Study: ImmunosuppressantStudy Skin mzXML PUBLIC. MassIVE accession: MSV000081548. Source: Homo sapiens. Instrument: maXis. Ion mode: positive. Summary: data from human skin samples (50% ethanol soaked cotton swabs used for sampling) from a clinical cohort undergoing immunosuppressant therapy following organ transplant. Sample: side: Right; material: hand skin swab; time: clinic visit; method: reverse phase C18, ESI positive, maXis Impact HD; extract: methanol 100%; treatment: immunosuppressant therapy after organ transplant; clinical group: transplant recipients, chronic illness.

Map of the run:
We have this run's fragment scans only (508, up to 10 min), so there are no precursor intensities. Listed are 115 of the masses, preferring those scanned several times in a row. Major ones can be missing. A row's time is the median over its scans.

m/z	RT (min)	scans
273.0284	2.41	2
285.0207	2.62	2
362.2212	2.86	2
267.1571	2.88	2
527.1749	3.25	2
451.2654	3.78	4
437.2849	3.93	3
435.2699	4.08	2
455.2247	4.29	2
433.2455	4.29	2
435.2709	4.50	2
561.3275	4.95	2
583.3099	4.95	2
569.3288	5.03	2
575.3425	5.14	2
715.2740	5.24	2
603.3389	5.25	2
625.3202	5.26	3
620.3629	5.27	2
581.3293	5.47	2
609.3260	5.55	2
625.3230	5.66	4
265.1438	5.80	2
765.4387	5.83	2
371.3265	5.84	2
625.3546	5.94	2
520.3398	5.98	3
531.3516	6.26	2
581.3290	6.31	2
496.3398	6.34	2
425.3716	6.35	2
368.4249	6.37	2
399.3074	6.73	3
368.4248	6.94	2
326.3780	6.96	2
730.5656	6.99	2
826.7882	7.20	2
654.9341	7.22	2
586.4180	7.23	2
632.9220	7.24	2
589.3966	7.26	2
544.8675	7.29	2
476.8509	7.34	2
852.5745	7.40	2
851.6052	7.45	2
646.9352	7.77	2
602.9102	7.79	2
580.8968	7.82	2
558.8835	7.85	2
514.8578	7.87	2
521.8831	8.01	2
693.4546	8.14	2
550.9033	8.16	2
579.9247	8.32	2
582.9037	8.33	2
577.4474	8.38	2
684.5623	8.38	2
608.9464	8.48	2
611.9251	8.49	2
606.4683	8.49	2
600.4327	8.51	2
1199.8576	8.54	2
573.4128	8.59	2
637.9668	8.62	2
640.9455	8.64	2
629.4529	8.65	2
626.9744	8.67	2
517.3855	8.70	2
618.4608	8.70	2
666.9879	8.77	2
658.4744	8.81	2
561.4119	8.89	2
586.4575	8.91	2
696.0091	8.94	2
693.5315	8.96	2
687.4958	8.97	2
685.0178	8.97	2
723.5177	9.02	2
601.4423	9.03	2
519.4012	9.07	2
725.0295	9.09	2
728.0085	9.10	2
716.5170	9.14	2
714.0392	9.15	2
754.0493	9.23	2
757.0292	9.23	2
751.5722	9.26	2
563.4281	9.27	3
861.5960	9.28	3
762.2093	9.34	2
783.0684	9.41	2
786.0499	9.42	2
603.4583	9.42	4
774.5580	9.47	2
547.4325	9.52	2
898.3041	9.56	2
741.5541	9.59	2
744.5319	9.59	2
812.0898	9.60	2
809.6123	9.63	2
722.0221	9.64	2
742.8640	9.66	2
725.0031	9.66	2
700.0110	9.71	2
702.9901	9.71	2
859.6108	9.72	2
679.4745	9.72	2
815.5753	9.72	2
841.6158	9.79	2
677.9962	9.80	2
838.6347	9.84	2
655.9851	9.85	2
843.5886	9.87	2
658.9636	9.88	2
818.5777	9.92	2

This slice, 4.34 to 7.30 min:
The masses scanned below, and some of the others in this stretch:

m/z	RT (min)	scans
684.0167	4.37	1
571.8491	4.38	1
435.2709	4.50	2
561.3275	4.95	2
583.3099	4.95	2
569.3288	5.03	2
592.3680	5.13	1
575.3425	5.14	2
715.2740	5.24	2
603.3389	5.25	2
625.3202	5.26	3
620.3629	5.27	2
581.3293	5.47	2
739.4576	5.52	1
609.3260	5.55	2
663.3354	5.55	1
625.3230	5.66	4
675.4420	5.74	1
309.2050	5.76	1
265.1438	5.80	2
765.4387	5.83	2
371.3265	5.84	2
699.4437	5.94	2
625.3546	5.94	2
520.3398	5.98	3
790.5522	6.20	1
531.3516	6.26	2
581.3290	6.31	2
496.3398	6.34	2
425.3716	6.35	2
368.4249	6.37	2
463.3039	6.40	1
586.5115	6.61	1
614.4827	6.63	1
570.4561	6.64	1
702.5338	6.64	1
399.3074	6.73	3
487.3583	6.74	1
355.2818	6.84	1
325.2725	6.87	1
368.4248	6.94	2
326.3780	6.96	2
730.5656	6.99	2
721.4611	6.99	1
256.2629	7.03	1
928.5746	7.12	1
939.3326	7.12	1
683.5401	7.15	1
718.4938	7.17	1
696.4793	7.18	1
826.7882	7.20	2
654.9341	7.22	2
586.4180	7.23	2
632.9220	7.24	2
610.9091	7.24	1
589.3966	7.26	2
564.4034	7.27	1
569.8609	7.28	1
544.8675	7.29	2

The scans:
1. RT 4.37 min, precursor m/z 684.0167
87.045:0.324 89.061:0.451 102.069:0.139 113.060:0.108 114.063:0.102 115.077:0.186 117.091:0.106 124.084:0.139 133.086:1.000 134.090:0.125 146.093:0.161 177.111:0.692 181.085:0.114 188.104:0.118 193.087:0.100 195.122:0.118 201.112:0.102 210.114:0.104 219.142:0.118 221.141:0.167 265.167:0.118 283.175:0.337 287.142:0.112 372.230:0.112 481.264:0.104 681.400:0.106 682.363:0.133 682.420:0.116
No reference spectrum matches. No formula scored well. By mass alone: 113.060 C6H9O2+, 87.045 C4H7O2+.

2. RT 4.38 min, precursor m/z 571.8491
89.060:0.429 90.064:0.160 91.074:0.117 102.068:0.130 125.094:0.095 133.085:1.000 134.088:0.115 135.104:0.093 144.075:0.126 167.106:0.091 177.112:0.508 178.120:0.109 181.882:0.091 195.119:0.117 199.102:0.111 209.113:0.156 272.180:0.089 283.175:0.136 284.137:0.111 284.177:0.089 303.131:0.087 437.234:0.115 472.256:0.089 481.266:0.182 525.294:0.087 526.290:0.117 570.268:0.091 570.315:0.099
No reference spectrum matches. No formula scored well. By mass alone: 91.074 C4H11O2+, 89.060 C4H9O2+.

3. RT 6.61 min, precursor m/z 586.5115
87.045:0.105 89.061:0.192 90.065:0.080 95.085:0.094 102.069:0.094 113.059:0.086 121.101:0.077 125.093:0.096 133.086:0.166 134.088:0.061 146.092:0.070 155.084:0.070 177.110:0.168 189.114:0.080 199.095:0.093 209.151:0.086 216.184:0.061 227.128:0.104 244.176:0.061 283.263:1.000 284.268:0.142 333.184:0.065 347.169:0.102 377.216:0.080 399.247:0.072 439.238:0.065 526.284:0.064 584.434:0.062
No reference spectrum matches. No formula scored well. By mass alone: 146.092 C5H12N3O2+, 121.101 C9H13+, 95.085 C7H11+, 89.061 C4H9O2+.

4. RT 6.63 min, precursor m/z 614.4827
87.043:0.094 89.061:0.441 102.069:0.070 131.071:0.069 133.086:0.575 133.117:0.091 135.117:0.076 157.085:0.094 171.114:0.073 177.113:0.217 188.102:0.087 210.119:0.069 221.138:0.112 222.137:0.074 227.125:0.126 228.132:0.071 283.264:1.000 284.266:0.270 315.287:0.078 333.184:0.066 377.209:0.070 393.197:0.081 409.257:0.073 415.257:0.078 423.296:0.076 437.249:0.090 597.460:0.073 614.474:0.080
Likely formula C31H64O10 ([M+NH4]+, ion C31H68NO10+). Confidence 0.78. Class: Organooxygen compounds. A better scan would help confirm this.
Fragment ions: 87.043: C4H7O2+ | 131.071: C6H11O3+ | 133.086: C6H13O3+ | 135.117: C10H15+ | 177.113: C8H17O4+ | 221.138: C10H21O5+ | 283.264: C18H35O2+ | 415.257: C18H39O10+ | 597.460: C31H65O10+ (loss of NH3)
Candidates for C31H64O10 [M+NH4]+, with the chance of each: CCCCCCCCCCCCCOCCOCCOCCOCCOCCOCCOCCOCCOCCO, p=39% | CCCCCCCOCCOCCOCCOCCOCCOCCOCCOCCOCCOCCCCCC, p=3% | not listed, p=58%

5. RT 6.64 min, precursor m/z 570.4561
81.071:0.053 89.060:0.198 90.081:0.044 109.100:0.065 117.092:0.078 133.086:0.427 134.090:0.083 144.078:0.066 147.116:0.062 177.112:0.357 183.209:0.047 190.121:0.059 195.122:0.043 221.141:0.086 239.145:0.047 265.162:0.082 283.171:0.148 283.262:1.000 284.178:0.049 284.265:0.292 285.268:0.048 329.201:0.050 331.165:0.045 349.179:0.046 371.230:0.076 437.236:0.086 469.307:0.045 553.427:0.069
Likely formula C29H60O9 ([M+NH4]+, ion C29H64NO9+). Confidence 0.70. Class: Organooxygen compounds.
Fragment ions: 81.071: C6H9+ | 89.060: C4H9O2+ | 117.092: C6H13O2+ | 133.086: C6H13O3+ | 147.116: C11H15+ | 177.112: C8H17O4+ | 195.122: C8H19O5+ | 283.262: C18H35O2+
Candidates for C29H60O9 [M+NH4]+, with the chance of each: CCCCCCCCCCCCCOCCOCCOCCOCCOCCOCCOCCOCCO, p=11% | CC(C)CCCCCCCCCCOCCOCCOCCOCCOCCOCCOCCOCCO, p=5% | not listed, p=84%

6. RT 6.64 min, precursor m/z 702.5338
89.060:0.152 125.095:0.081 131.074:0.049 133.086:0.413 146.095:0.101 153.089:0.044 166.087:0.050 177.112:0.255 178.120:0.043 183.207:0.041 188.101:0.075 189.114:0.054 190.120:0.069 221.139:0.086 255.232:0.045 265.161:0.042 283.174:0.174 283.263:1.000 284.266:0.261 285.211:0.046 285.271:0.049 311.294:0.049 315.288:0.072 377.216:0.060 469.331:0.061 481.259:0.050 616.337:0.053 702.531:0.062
[M+NH4]+ of C35H72O12; a weak lead is CCCCCCCCCCCCCOCCOCCOCCOCCOCCOCCOCCOCCOCCOCCOCCO or something close to it. Confidence 0.50. Class: Organooxygen compounds.
Fragment ions: 89.060: C4H9O2+ | 133.086: C6H13O3+ | 166.087: C9H12NO2+ | 177.112: C8H17O4+ | 221.139: C10H21O5+ | 255.232: C16H31O2+ | 283.174: C12H27O7+ | 283.263: C18H35O2+ | 311.294: C20H39O2+ | 315.288: C19H39O3+ | 377.216: C18H33O8+ | 702.531: C35H76NO12+ (precursor)
Candidates for C35H72O12 [M+NH4]+, with the chance of each: CCCCCCCCCCCCCOCCOCCOCCOCCOCCOCCOCCOCCOCCOCCOCCO, p=39% | CC(C)CCCCCCCCCCOCCOCCOCCOCCOCCOCCOCCOCCOCCOCCOCCO, p=7% | not listed, p=54%

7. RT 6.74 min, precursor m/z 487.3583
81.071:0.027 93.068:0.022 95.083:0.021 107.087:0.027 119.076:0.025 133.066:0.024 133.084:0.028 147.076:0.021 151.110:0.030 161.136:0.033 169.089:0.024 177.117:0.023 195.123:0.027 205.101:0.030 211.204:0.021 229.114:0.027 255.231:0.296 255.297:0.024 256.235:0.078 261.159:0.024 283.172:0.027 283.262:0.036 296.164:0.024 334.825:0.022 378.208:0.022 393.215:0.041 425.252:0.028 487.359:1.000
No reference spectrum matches. No formula scored well. By mass alone: 147.076 C5H11N2O3+, 81.071 C6H9+.

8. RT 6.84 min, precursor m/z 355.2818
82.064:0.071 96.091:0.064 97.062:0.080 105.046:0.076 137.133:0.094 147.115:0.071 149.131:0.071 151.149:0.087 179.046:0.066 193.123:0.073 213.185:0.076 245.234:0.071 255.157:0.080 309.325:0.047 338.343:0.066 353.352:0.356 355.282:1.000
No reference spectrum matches. No formula scored well. By mass alone: 151.149 C11H19+, 137.133 C10H17+.

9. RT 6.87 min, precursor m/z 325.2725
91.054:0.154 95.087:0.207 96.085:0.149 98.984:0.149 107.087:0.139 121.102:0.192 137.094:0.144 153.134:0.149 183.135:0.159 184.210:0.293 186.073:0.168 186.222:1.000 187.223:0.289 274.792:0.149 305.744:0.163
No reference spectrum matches. No formula scored well. By mass alone: 121.102 C9H13+, 107.087 C8H11+, 91.054 C7H7+.

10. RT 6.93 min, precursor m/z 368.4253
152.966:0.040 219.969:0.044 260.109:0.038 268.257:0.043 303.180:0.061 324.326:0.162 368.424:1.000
Tentative composition C25H54N+.

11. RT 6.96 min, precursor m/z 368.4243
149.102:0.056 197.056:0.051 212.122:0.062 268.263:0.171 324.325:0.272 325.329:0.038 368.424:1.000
Tentative composition C25H54N+.

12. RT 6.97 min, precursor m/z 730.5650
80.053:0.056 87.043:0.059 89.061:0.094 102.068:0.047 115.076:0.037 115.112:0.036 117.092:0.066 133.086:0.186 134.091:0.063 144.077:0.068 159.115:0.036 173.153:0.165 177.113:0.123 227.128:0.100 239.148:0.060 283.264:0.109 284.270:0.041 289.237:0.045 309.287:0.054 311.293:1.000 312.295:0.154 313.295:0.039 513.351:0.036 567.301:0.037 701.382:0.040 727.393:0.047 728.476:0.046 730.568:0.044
Tentative composition C37H80NO12+. Confidence 0.57.
Fragment ions: 87.043: C4H7O2+ | 117.092: C6H13O2+ | 133.086: C6H13O3+ | 173.153: C10H21O2+ | 177.113: C8H17O4+ | 227.128: C12H19O4+ | 239.148: C10H23O6+ | 283.264: C18H35O2+ | 289.237: C16H33O4+ | 311.293: C20H39O2+ | 730.568: C37H80NO12+ (precursor)
Candidates for C37H76O12 [M+NH4]+, with the chance of each: CCCCCCCCCCCCCCCOCCOCCOCCOCCOCCOCCOCCOCCOCCOCCOCCO, p=28% | not listed, p=72%

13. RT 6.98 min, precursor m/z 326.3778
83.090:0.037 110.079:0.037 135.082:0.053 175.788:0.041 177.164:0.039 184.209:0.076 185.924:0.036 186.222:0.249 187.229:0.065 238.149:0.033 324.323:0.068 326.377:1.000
[M]+ of C22H48N; a weak lead is Didecyl-dimethylammonium, CCCCCCCCCC[N+](C)(C)CCCCCCCCCC or something close to it.

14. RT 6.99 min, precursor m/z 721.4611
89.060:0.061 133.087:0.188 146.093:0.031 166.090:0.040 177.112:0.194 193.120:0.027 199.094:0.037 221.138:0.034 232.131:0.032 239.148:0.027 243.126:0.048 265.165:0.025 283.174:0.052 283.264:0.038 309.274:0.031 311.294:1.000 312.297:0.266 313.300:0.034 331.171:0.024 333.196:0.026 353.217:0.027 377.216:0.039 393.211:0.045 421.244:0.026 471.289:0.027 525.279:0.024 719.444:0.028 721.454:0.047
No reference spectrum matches. No formula scored well. By mass alone: 133.087 C6H13O3+, 89.060 C4H9O2+.

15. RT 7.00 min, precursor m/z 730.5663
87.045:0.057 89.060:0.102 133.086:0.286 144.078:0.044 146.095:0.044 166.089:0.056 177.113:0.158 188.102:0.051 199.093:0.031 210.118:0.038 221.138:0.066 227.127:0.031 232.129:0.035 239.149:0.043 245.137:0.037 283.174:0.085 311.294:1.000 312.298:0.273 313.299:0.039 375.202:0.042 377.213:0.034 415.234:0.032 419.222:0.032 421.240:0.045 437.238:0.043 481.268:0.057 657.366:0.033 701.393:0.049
Tentative composition C37H80NO12+. Confidence 0.57.
Fragment ions: 87.045: C4H7O2+ | 89.060: C4H9O2+ | 133.086: C6H13O3+ | 177.113: C8H17O4+ | 221.138: C10H21O5+ | 239.149: C10H23O6+ | 283.174: C12H27O7+ | 311.294: C20H39O2+ | 375.202: C18H31O8+
Candidates for C37H76O12 [M+NH4]+, with the chance of each: CCCCCCCCCCCCCCCOCCOCCOCCOCCOCCOCCOCCOCCOCCOCCOCCO, p=29% | not listed, p=71%

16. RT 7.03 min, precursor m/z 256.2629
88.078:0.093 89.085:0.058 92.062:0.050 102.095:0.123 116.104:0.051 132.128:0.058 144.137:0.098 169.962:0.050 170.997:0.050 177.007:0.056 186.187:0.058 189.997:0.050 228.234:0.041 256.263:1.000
Likely formula C16H33NO ([M+H]+, ion C16H34NO+).

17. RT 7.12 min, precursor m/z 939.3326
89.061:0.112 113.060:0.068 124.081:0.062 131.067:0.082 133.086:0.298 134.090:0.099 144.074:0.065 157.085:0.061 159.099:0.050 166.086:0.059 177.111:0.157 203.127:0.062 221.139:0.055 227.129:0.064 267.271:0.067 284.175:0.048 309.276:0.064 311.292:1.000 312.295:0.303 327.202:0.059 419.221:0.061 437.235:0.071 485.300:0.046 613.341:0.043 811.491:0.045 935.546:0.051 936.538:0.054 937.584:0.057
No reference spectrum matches. No formula scored well. By mass alone: 113.060 C6H9O2+, 89.061 C4H9O2+.

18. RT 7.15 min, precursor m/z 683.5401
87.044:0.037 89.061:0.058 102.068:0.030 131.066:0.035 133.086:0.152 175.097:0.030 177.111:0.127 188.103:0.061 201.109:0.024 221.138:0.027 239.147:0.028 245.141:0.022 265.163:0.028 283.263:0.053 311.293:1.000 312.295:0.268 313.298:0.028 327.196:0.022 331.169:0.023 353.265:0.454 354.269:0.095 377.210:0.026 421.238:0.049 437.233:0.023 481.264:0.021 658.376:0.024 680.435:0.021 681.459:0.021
The ion is C38H76NaO8+. A better scan would help confirm this. Confidence 0.91.
Fragment ions: 283.263: C18H35O2+ | 311.293: C20H39O2+ | 353.265: C19H38NaO4+

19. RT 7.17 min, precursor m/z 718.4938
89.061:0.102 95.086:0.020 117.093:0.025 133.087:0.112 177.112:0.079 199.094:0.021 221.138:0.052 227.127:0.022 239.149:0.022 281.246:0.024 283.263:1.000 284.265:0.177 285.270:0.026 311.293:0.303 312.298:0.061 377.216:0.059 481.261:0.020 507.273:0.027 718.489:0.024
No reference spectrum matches. No formula scored well. By mass alone: 133.087 C6H13O3+, 89.061 C4H9O2+.

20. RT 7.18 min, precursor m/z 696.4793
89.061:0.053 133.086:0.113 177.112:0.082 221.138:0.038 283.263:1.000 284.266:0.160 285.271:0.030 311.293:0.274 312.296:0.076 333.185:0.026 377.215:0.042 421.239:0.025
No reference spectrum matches. No formula scored well. By mass alone: 133.086 C6H13O3+, 89.061 C4H9O2+.

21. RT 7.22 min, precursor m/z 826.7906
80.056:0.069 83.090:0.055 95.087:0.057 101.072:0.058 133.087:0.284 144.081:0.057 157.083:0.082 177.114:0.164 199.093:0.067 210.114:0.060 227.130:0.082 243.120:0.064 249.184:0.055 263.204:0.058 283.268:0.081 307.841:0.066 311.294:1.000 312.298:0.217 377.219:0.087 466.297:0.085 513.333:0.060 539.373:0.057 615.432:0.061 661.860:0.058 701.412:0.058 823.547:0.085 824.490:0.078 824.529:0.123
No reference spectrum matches. No formula scored well. By mass alone: 144.081 C10H10N+, 101.072 C4H9N2O+.

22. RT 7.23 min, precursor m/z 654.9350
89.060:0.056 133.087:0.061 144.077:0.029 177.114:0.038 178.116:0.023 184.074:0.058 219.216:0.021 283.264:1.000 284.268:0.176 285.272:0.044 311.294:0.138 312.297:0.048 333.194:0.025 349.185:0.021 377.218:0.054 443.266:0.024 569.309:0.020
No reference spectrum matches. No formula scored well. By mass alone: 133.087 C6H13O3+, 89.060 C4H9O2+.

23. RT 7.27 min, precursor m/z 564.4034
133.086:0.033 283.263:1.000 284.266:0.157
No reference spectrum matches. Formula candidates: C29H59NO7P+, score 0.52. If right, neutral C29H58NO7P, [M+H]+.

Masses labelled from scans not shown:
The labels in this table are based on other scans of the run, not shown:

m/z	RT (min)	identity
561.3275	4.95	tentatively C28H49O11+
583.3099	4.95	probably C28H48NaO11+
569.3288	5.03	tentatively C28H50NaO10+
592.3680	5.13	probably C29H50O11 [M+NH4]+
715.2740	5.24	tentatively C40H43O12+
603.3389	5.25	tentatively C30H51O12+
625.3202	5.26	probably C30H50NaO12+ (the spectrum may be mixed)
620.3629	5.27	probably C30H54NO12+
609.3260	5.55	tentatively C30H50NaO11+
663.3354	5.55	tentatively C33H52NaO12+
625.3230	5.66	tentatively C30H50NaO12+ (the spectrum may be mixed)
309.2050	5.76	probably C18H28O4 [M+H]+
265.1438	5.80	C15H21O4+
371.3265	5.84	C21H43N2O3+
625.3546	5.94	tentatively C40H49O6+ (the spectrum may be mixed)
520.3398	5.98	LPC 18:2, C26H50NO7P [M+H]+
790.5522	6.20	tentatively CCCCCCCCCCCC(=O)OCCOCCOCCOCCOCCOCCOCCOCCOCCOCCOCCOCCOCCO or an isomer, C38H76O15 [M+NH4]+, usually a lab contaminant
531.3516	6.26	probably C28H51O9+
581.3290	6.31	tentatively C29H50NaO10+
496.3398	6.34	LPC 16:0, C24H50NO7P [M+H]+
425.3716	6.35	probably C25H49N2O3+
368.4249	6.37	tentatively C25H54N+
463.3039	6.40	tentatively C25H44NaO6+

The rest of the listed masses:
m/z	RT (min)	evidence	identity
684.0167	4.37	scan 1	not assigned
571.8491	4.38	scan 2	not assigned
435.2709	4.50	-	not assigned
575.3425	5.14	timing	probably [M+H]+ of the molecule that gives 592.3680 (C29H50O11)
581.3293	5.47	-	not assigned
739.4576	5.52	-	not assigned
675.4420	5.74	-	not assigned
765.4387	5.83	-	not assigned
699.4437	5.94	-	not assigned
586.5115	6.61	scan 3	not assigned
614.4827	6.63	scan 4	probably C31H64O10 [M+NH4]+
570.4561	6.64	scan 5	probably C29H60O9 [M+NH4]+
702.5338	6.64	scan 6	tentatively CCCCCCCCCCCCCOCCOCCOCCOCCOCCOCCOCCOCCOCCOCCOCCO or an isomer, C35H72O12 [M+NH4]+, usually a lab contaminant
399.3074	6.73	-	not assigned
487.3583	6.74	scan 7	not assigned
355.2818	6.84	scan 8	not assigned
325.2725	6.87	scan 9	not assigned
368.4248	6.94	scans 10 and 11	tentatively C25H54N+
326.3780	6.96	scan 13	tentatively Didecyl-dimethylammonium or an isomer, C22H48N [M]+, usually a lab contaminant
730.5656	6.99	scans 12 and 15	tentatively C37H80NO12+
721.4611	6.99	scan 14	not assigned
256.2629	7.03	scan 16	probably C16H33NO [M+H]+
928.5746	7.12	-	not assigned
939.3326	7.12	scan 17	not assigned
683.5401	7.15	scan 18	probably C38H76NaO8+
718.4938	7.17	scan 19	not assigned
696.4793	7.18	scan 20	not assigned
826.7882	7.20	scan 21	not assigned
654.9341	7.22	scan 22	not assigned
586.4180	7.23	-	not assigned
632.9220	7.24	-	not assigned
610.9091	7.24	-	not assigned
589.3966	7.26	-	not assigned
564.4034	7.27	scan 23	not assigned
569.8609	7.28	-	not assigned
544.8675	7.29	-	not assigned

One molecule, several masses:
- At 5.13 min, 2 masses probably come from one molecule, C29H50O11: 592.3680 [M+NH4]+ and 575.3425 [M+H]+.